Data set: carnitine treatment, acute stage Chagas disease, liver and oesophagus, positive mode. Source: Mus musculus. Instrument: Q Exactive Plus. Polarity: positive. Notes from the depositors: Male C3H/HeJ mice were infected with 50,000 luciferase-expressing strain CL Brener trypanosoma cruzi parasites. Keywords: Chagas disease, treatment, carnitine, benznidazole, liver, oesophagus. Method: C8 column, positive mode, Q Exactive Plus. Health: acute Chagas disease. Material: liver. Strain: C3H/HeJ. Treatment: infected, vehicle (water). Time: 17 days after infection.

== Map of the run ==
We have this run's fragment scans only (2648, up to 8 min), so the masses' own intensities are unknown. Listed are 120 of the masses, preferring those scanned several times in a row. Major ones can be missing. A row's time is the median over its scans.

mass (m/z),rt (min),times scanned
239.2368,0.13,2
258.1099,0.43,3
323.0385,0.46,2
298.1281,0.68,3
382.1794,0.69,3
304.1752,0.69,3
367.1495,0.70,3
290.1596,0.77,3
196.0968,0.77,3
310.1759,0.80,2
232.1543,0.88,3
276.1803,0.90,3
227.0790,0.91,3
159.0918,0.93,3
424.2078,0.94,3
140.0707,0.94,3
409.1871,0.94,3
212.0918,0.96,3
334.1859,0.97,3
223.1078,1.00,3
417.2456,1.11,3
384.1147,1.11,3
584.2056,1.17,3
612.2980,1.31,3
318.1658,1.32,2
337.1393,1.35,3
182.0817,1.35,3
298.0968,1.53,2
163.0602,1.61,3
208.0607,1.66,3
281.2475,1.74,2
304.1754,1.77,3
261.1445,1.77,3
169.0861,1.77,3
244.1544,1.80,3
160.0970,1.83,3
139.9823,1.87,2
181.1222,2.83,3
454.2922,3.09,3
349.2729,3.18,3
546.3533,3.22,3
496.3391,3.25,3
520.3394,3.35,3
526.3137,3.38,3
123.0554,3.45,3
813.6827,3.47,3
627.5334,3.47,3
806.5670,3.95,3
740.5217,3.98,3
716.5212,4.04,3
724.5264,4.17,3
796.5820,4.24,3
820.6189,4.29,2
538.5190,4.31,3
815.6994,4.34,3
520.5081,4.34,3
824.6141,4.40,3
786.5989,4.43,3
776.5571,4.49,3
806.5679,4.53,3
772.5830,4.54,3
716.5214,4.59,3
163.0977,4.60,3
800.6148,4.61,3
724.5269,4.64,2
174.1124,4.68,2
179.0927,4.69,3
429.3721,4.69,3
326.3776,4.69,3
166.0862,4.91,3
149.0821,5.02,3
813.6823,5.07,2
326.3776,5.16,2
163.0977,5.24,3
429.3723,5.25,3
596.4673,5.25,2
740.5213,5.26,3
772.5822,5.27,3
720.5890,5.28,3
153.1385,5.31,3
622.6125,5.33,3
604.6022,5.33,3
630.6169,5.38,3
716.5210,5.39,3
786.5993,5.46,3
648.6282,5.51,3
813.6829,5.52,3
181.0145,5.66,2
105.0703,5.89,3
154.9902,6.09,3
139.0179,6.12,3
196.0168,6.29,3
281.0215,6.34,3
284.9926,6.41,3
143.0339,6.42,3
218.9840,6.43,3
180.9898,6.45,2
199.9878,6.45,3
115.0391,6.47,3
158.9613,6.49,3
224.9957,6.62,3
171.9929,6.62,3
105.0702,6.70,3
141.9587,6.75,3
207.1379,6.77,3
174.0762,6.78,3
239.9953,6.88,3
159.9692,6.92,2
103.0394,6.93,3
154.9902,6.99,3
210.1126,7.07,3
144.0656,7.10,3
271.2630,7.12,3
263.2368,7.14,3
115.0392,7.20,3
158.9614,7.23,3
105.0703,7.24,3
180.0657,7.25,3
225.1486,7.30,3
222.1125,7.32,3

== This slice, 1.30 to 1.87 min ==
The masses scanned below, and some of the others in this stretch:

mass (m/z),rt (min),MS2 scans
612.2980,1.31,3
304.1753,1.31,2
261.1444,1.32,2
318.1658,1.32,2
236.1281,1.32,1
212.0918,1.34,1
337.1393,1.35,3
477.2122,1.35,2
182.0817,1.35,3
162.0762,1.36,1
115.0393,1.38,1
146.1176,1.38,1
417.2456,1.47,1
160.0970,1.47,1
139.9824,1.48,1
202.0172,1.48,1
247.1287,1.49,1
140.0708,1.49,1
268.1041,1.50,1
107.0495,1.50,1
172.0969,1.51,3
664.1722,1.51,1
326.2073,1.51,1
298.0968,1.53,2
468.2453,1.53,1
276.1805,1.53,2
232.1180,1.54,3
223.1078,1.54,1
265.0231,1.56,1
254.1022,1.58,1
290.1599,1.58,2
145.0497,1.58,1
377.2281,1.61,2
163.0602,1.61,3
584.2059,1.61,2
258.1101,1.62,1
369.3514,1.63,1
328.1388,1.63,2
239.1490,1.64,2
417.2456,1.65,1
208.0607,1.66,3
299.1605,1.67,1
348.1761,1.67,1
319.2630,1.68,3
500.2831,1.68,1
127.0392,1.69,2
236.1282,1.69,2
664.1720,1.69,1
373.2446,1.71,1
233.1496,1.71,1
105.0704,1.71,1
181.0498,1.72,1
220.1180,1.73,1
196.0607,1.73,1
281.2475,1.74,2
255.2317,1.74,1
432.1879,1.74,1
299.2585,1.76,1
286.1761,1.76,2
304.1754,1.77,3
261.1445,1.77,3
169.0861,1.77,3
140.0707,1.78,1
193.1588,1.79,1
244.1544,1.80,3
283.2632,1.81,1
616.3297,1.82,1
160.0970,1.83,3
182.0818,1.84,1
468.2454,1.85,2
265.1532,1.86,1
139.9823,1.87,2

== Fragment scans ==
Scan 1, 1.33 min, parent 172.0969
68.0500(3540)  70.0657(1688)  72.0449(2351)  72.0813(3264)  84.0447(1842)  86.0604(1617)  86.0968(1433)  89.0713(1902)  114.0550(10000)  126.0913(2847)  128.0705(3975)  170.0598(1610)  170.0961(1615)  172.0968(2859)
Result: C8H14NO3+; most likely C8H13NO3 as [M+H]+. No structure assigned.
Peak formulas, by exact mass: m/z 172.0968 precursor; m/z 128.0705 C6H10NO2+; m/z 126.0913 C7H12NO+; m/z 114.0550 C5H8NO2+; m/z 86.0968 C5H12N+; m/z 86.0604 C4H8NO+; m/z 84.0447 C4H6NO+; m/z 72.0813 C4H10N+; m/z 72.0449 C3H6NO+; m/z 70.0657 C4H8N+; m/z 68.0500 C4H6N+

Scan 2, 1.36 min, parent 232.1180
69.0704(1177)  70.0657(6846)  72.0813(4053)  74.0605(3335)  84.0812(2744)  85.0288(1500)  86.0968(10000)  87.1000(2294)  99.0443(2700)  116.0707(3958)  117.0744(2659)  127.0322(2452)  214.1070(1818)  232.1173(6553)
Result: Ion formula probably C10H18NO5+. This ion alone may not settle the call.
Peak formulas, by exact mass: m/z 232.1173 precursor; m/z 214.1070 C10H16NO4+; m/z 116.0707 C5H10NO2+; m/z 99.0443 C5H7O2+; m/z 86.0968 C5H12N+; m/z 85.0288 C4H5O2+; m/z 84.0812 C5H10N+; m/z 74.0605 C3H8NO+; m/z 72.0813 C4H10N+; m/z 70.0657 C4H8N+; m/z 69.0704 C5H9+

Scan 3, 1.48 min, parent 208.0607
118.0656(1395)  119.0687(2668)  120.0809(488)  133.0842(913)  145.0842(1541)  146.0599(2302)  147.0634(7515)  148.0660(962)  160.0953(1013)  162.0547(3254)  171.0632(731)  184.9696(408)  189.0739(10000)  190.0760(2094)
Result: Ion formula C10H10NO4+; adduct and structure open. A better scan would help confirm this. Some main peaks are unassigned, so the spectrum may be mixed.

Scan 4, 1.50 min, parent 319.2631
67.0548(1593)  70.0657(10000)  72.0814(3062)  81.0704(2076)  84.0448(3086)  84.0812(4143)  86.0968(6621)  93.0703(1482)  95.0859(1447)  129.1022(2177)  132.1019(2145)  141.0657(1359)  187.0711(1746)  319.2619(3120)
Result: Fragments with one fitting formula: 95.0859 C7H11+, 93.0703 C7H9+, 86.0968 C5H12N+, 84.0812 C5H10N+, 84.0448 C4H6NO+, 81.0704 C6H9+, 72.0814 C4H10N+, 70.0657 C4H8N+, 67.0548 C5H7+. Formula: undetermined. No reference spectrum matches.

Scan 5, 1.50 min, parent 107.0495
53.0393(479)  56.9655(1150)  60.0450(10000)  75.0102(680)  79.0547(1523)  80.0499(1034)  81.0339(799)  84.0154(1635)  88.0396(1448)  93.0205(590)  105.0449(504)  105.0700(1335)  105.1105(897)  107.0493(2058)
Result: Ion formula probably C7H7O+. Possibly formed in the source. Some main peaks are unassigned, so the spectrum may be mixed.

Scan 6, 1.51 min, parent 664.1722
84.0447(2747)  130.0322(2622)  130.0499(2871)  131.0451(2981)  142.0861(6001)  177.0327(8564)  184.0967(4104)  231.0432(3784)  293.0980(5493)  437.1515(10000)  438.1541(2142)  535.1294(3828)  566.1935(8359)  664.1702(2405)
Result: Fragments with one fitting formula: 130.0499 C5H8NO3+, 84.0447 C4H6NO+. Formula: undetermined. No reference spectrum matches.

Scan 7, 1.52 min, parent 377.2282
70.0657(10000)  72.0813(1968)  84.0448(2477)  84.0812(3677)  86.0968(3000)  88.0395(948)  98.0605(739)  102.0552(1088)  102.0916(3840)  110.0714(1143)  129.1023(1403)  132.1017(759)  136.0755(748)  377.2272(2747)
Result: Fragments with one fitting formula: 129.1023 C6H13N2O+, 110.0714 C5H8N3+, 102.0916 C5H12NO+, 102.0552 C4H8NO2+, 98.0605 C5H8NO+, 88.0395 C3H6NO2+, 86.0968 C5H12N+, 84.0812 C5H10N+, 84.0448 C4H6NO+, 72.0813 C4H10N+, 70.0657 C4H8N+. Ranked ion formulas (unconfirmed): C17H33N2O7+ 0.40. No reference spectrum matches.

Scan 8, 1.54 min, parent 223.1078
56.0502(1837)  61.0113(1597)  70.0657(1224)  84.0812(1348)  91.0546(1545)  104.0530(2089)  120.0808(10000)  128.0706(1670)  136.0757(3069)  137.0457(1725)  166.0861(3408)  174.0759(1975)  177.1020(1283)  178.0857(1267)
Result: Likely Glycyl-phenylalanine, NCC(=O)NC(Cc1ccccc1)C(=O)O or a close isomer (C11H14N2O3, [M+H]+).
Peak formulas, by exact mass: m/z 178.0857 C10H12NO2+; m/z 177.1020 C10H13N2O+; m/z 166.0861 C9H12NO2+; m/z 136.0757 C8H10NO+; m/z 128.0706 C6H10NO2+; m/z 120.0808 C8H10N+; m/z 91.0546 C7H7+; m/z 84.0812 C5H10N+; m/z 70.0657 C4H8N+; m/z 56.0502 C3H6N+

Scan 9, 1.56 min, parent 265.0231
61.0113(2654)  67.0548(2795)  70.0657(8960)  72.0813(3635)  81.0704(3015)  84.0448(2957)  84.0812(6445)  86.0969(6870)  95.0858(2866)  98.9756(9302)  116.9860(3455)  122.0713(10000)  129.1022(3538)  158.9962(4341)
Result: Fragments with one fitting formula: 84.0812 C5H10N+, 84.0448 C4H6NO+, 70.0657 C4H8N+. Formula: undetermined. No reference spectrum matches.

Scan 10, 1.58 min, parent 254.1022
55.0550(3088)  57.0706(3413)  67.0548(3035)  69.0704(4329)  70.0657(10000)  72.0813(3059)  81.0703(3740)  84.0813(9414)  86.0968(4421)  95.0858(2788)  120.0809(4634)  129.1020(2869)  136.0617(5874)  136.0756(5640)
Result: Fragments with one fitting formula: 120.0809 C8H10N+, 95.0858 C7H11+, 86.0968 C5H12N+, 84.0813 C5H10N+, 81.0703 C6H9+, 72.0813 C4H10N+, 70.0657 C4H8N+, 69.0704 C5H9+, 67.0548 C5H7+, 57.0706 C4H9+, 55.0550 C4H7+. Formula: undetermined. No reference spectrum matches.

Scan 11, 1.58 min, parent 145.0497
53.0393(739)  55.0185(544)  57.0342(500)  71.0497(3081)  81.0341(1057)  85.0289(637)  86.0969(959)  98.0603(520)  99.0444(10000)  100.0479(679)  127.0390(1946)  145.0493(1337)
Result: Ion formula C6H9O4+; adduct and structure open.
Peak formulas, by exact mass: m/z 145.0493 precursor; m/z 127.0390 C6H7O3+; m/z 99.0444 C5H7O2+; m/z 85.0289 C4H5O2+; m/z 81.0341 C5H5O+; m/z 71.0497 C4H7O+; m/z 57.0342 C3H5O+; m/z 55.0185 C3H3O+; m/z 53.0393 C4H5+

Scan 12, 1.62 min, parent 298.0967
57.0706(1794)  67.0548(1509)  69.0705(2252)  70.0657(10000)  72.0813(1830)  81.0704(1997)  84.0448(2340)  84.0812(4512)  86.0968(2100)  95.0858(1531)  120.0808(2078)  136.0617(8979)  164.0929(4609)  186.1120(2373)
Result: [M+H]+ of C11H15N5O3S, probably 5'-methylthioadenosine, CSCC1OC(n2cnc3c(N)ncnc32)C(O)C1O. Likely class: 5'-deoxyribonucleosides.
Structure candidates for C11H15N5O3S [M+H]+, most likely first: 5'-methylthioadenosine, CSCC1OC(n2cnc3c(N)ncnc32)C(O)C1O (0.76); none of these (0.24)
Peak formulas, by exact mass: m/z 164.0929 C7H10N5+; m/z 136.0617 C5H6N5+ protonated adenine; m/z 120.0808 C8H10N+; m/z 95.0858 C7H11+; m/z 86.0968 C5H12N+; m/z 84.0812 C5H10N+; m/z 84.0448 C4H6NO+; m/z 81.0704 C6H9+; m/z 72.0813 C4H10N+; m/z 70.0657 C4H8N+; m/z 69.0705 C5H9+; m/z 67.0548 C5H7+; m/z 57.0706 C4H9+

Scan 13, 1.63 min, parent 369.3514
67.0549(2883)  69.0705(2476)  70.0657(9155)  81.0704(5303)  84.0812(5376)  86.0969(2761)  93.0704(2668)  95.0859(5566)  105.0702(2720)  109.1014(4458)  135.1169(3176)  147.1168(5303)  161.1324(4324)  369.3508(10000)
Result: Fragments with one fitting formula: 161.1324 C12H17+, 147.1168 C11H15+, 135.1169 C10H15+, 109.1014 C8H13+, 105.0702 C8H9+, 95.0859 C7H11+, 93.0704 C7H9+, 86.0969 C5H12N+, 84.0812 C5H10N+, 81.0704 C6H9+, 70.0657 C4H8N+, 69.0705 C5H9+, 67.0549 C5H7+. Formula: undetermined. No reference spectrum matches.

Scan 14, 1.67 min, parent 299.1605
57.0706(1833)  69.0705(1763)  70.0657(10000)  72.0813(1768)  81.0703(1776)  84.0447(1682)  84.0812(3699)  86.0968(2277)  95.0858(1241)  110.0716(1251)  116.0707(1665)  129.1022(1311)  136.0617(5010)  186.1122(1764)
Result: Fragments with one fitting formula: 116.0707 C5H10NO2+, 110.0716 C5H8N3+, 95.0858 C7H11+, 86.0968 C5H12N+, 84.0812 C5H10N+, 84.0447 C4H6NO+, 81.0703 C6H9+, 72.0813 C4H10N+, 70.0657 C4H8N+, 69.0705 C5H9+, 57.0706 C4H9+. Formula: undetermined. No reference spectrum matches.

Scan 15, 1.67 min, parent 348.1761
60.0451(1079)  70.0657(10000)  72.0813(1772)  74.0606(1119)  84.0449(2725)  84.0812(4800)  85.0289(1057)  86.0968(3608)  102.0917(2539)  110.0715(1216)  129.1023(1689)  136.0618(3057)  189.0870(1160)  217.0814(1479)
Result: C14H26N3O7+; most likely C14H25N3O7 as [M+H]+. No structure assigned.
Structure candidates for C14H25N3O7 [M+H]+, most likely first: Thr-Asp-Leu, CC(C)CC(NC(=O)C(CC(=O)O)NC(=O)C(N)C(C)O)C(=O)O (0.08); Thr-Asp-Ile, CCC(C)C(NC(=O)C(CC(=O)O)NC(=O)C(N)C(C)O)C(=O)O (0.05); Ser-Glu-Leu, CC(C)CC(NC(=O)C(CCC(=O)O)NC(=O)C(N)CO)C(=O)O (0.05); none of these (0.82)
Peak formulas, by exact mass: m/z 217.0814 C8H13N2O5+; m/z 189.0870 C7H13N2O4+; m/z 129.1023 C6H13N2O+; m/z 110.0715 C5H8N3+; m/z 102.0917 C5H12NO+; m/z 86.0968 C5H12N+; m/z 85.0289 C4H5O2+; m/z 84.0812 C5H10N+; m/z 84.0449 C4H6NO+; m/z 74.0606 C3H8NO+; m/z 72.0813 C4H10N+; m/z 70.0657 C4H8N+; m/z 60.0451 C2H6NO+

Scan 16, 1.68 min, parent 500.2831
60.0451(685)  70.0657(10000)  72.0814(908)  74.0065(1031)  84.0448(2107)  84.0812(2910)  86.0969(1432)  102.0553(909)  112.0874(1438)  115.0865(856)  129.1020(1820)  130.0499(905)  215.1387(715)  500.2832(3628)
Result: Fragments with one fitting formula: 130.0499 C5H8NO3+, 115.0865 C5H11N2O+, 112.0874 C5H10N3+, 102.0553 C4H8NO2+, 86.0969 C5H12N+, 84.0812 C5H10N+, 84.0448 C4H6NO+, 72.0814 C4H10N+, 70.0657 C4H8N+, 60.0451 C2H6NO+. Formula: undetermined. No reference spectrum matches.

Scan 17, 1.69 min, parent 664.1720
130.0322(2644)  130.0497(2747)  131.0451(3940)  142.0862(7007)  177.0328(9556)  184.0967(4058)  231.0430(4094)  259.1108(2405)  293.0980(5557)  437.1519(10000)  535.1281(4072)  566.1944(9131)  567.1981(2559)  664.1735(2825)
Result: Fragments with one fitting formula: 130.0497 C5H8NO3+. Formula: undetermined. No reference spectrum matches.

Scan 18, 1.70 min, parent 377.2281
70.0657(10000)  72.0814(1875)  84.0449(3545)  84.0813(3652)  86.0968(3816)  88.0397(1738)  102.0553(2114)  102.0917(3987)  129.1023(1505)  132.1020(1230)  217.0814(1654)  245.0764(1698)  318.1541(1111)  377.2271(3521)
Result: Ranked ion formulas (unconfirmed): C17H33N2O7+ 0.57. If C17H33N2O7+: assigned ions: 318.1541 C14H24NO7+, 217.0814 C8H13N2O5+, 132.1020 C6H14NO2+, 129.1023 C6H13N2O+, 102.0917 C5H12NO+, 102.0553 C4H8NO2+, 88.0397 C3H6NO2+, 86.0968 C5H12N+, 84.0813 C5H10N+, 84.0449 C4H6NO+, 72.0814 C4H10N+, 70.0657 C4H8N+. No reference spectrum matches.

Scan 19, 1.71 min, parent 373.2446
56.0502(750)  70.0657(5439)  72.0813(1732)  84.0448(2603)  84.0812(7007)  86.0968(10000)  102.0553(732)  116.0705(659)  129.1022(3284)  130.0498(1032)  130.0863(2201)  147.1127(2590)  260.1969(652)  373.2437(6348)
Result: C17H33N4O5+; most likely C17H32N4O5 as [M+H]+. No structure assigned. Likely class: Polypeptides.
Peak formulas, by exact mass: m/z 373.2437 precursor; m/z 260.1969 C12H26N3O3+; m/z 147.1127 C6H15N2O2+; m/z 130.0863 C6H12NO2+; m/z 130.0498 C5H8NO3+; m/z 129.1022 C6H13N2O+; m/z 116.0705 C5H10NO2+; m/z 102.0553 C4H8NO2+; m/z 86.0968 C5H12N+; m/z 84.0812 C5H10N+; m/z 84.0448 C4H6NO+; m/z 72.0813 C4H10N+; m/z 70.0657 C4H8N+; m/z 56.0502 C3H6N+

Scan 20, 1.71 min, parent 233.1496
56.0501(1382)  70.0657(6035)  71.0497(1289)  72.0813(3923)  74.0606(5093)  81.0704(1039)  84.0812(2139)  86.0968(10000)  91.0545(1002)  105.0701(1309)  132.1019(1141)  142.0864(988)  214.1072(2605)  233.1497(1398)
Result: C10H21N2O4+; most likely C10H20N2O4 as [M+H]+. No structure assigned. Likely class: Carboxylic acids and derivatives.
Structure candidates for C10H20N2O4 [M+H]+, most likely first: Threonylleucine, CC(C)CC(NC(=O)C(N)C(C)O)C(=O)O (0.06); Thr-Ile, CCC(C)C(NC(=O)C(N)C(C)O)C(=O)O (0.05); none of these (0.89)
Peak formulas, by exact mass: m/z 233.1497 precursor; m/z 142.0864 C7H12NO2+; m/z 132.1019 C6H14NO2+; m/z 105.0701 C8H9+; m/z 91.0545 C7H7+; m/z 86.0968 C5H12N+; m/z 84.0812 C5H10N+; m/z 81.0704 C6H9+; m/z 74.0606 C3H8NO+; m/z 72.0813 C4H10N+; m/z 71.0497 C4H7O+; m/z 70.0657 C4H8N+; m/z 56.0501 C3H6N+

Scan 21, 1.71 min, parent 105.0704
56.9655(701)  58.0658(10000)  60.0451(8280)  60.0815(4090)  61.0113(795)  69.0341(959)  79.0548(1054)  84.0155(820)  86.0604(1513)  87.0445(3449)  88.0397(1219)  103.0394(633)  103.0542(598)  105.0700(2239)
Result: Fragments with one fitting formula: 103.0542 C8H7+, 79.0548 C6H7+. Formula: undetermined. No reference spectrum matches.

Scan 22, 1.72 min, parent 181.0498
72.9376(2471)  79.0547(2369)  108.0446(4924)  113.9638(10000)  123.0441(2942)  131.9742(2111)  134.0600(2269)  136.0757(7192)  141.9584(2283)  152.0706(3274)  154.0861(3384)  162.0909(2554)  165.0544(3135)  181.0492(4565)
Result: Fragments with one fitting formula: 108.0446 C6H6NO+, 79.0547 C6H7+. Formula: undetermined. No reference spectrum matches.

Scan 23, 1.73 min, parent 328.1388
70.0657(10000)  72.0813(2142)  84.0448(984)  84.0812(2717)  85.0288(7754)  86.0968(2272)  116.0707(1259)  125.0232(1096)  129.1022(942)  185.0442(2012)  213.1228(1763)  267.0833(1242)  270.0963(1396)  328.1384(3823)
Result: C15H22NO7+; most likely C15H21NO7 as [M+H]+. No structure assigned.
Structure candidates for C15H21NO7 [M+H]+, most likely first: O=CC(NC(Cc1ccccc1)C(=O)O)C(O)C(O)C(O)CO (0.22); O=C(O)C(Cc1ccccc1)NC1OC(CO)C(O)C(O)C1O (in silico) (0.08); none of these (0.70)
Peak formulas, by exact mass: m/z 328.1384 precursor; m/z 185.0442 C8H9O5+; m/z 125.0232 C6H5O3+; m/z 116.0707 C5H10NO2+; m/z 86.0968 C5H12N+; m/z 85.0288 C4H5O2+; m/z 84.0812 C5H10N+; m/z 84.0448 C4H6NO+; m/z 72.0813 C4H10N+; m/z 70.0657 C4H8N+

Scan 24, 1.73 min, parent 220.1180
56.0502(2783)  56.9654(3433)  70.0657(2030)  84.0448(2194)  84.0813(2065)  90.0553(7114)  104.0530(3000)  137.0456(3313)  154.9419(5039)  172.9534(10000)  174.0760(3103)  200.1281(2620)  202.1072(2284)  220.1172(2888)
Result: Ion formula C9H18NO5+; adduct and structure open.
Peak formulas, by exact mass: m/z 220.1172 precursor; m/z 202.1072 C9H16NO4+; m/z 174.0760 C7H12NO4+; m/z 137.0456 C4H9O5+; m/z 90.0553 C3H8NO2+; m/z 84.0813 C5H10N+; m/z 84.0448 C4H6NO+; m/z 70.0657 C4H8N+; m/z 56.0502 C3H6N+

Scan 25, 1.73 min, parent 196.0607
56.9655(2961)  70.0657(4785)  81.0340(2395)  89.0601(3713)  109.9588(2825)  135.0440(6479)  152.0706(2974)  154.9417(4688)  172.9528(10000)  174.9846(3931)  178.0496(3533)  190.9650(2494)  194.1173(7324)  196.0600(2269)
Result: Neutral losses: H2O to 178.0496, CO2 to 152.0706. Fragments with one fitting formula: 81.0340 C5H5O+, 70.0657 C4H8N+. Formula: undetermined. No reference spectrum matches.

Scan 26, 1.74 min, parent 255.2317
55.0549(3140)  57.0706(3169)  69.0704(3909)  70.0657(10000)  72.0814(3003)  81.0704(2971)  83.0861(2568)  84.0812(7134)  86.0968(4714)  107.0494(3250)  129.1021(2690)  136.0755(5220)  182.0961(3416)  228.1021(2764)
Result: Fragments with one fitting formula: 83.0861 C6H11+, 81.0704 C6H9+, 69.0704 C5H9+, 57.0706 C4H9+, 55.0549 C4H7+. Formula: undetermined. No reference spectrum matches.

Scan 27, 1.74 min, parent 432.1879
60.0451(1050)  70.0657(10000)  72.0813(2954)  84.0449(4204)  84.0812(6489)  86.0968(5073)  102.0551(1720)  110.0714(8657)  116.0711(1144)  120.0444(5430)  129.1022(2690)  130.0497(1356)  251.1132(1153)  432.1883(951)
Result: Fragments with one fitting formula: 130.0497 C5H8NO3+, 116.0711 C5H10NO2+, 110.0714 C5H8N3+, 102.0551 C4H8NO2+, 86.0968 C5H12N+, 84.0812 C5H10N+, 84.0449 C4H6NO+, 72.0813 C4H10N+, 70.0657 C4H8N+, 60.0451 C2H6NO+. Ranked ion formulas (unconfirmed): C20H26N5O6+ 0.11. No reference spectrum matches.

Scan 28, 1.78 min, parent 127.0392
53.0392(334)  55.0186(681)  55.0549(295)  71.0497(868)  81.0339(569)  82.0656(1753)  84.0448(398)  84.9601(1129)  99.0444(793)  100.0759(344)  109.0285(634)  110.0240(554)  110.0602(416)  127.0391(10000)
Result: Ion formula C6H7O3+; adduct and structure open.

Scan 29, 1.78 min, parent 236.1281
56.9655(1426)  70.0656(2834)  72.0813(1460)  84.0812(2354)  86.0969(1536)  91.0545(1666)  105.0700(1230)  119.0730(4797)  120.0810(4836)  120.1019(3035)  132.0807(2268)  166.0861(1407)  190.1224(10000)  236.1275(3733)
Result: C13H18NO3+; most likely C13H17NO3 as [M+H]+. No structure assigned. Likely class: Carboxylic acids and derivatives.
Structure candidates for C13H17NO3 [M+H]+, most likely first: CC(=O)C(C)NC(Cc1ccccc1)C(=O)O (in silico) (0.14); 2-(2-methylpropanoylamino)-3-phenylpropanoic acid, CC(C)C(=O)NC(Cc1ccccc1)C(=O)O (0.07); Phe-C4:0, CCCC(=O)NC(Cc1ccccc1)C(=O)O (0.07); none of these (0.72)
Peak formulas, by exact mass: m/z 236.1275 precursor; m/z 190.1224 C12H16NO+; m/z 166.0861 C9H12NO2+; m/z 132.0807 C9H10N+; m/z 120.1019 C5H14NO2+; m/z 120.0810 C8H10N+; m/z 119.0730 C8H9N+•; m/z 105.0700 C8H9+; m/z 91.0545 C7H7+; m/z 86.0969 C5H12N+; m/z 84.0812 C5H10N+; m/z 72.0813 C4H10N+; m/z 70.0656 C4H8N+

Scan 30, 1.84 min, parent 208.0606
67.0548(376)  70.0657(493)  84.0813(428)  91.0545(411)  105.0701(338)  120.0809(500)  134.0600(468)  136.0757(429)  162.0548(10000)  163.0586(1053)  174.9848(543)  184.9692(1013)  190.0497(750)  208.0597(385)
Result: Ion formula C10H10NO4+; adduct and structure open.
Peak formulas, by exact mass: m/z 208.0597 precursor; m/z 190.0497 C10H8NO3+; m/z 162.0548 C9H8NO2+; m/z 136.0757 C8H10NO+; m/z 134.0600 C8H8NO+; m/z 120.0809 C8H10N+; m/z 91.0545 C7H7+

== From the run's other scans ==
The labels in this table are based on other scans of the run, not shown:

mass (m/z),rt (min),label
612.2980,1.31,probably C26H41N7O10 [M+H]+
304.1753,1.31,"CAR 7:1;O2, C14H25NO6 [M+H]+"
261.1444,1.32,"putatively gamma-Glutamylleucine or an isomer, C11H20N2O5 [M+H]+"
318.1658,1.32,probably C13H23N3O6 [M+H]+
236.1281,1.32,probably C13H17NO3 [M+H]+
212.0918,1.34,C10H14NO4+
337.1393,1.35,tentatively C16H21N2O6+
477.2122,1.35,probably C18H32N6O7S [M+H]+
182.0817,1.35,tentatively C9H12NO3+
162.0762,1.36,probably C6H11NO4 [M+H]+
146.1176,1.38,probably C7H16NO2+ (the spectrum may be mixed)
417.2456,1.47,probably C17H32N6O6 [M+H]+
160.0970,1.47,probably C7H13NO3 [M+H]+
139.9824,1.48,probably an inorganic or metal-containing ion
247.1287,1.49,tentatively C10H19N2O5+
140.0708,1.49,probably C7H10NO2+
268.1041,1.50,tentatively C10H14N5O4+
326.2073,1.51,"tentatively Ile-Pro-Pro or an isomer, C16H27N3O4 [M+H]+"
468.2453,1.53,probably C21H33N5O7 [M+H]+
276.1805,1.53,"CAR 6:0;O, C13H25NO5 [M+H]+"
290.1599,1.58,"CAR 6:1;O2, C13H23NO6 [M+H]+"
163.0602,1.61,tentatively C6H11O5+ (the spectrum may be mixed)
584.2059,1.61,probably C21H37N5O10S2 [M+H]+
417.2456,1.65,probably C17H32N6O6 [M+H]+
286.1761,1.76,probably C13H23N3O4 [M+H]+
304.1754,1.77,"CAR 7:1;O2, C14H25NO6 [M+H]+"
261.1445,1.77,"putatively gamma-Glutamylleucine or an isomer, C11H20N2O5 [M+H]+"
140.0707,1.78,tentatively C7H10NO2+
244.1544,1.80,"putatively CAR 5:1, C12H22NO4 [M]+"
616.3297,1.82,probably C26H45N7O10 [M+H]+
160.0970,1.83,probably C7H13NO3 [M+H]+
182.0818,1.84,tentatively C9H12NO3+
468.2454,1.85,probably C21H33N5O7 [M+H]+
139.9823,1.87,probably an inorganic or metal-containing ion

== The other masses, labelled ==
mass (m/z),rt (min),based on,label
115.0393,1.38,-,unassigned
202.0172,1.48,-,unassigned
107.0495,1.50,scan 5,tentatively C7H7O+ (the spectrum may be mixed)
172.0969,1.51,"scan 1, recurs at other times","probably C8H13NO3 [M+H]+ (perhaps background, or a peak's tail)"
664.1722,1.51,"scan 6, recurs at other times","unassigned (perhaps background, or a peak's tail)"
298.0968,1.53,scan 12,"likely 5'-methylthioadenosine, C11H15N5O3S [M+H]+"
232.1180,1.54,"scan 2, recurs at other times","tentatively C10H18NO5+ (perhaps background, or a peak's tail)"
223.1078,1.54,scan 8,"likely Glycyl-phenylalanine or an isomer, C11H14N2O3 [M+H]+"
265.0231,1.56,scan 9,unassigned
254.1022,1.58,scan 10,unassigned
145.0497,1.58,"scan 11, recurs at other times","C6H9O4+ (perhaps background, or a peak's tail)"
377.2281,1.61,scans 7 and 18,unassigned
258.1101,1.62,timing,probably [M+Na]+ of the molecule that gives 236.1282 (C13H17NO3)
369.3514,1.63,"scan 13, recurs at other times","unassigned (perhaps background, or a peak's tail)"
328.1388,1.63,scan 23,probably C15H21NO7 [M+H]+
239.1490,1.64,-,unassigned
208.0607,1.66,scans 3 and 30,probably C10H10NO4+ (the spectrum may be mixed)
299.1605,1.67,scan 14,unassigned
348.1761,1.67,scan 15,probably C14H25N3O7 [M+H]+
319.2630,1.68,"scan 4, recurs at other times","unassigned (perhaps background, or a peak's tail)"
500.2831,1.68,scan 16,unassigned
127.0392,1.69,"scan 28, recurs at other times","probably C6H7O3+ (perhaps background, or a peak's tail)"
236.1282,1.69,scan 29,probably C13H17NO3 [M+H]+
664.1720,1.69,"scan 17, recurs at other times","unassigned (perhaps background, or a peak's tail)"
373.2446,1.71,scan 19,probably C17H32N4O5 [M+H]+
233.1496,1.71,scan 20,probably C10H20N2O4 [M+H]+
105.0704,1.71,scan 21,unassigned
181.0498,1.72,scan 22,unassigned
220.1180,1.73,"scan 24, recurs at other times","C9H18NO5+ (perhaps background, or a peak's tail)"
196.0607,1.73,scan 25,unassigned
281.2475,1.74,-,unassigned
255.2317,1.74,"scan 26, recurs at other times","unassigned (perhaps background, or a peak's tail)"
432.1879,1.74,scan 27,unassigned
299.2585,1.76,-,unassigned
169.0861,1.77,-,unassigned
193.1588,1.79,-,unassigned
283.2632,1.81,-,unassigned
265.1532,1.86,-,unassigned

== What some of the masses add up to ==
- At 1.69 min, 2 masses probably come from one molecule, C13H17NO3: 236.1282 [M+H]+ and 258.1101 [M+Na]+.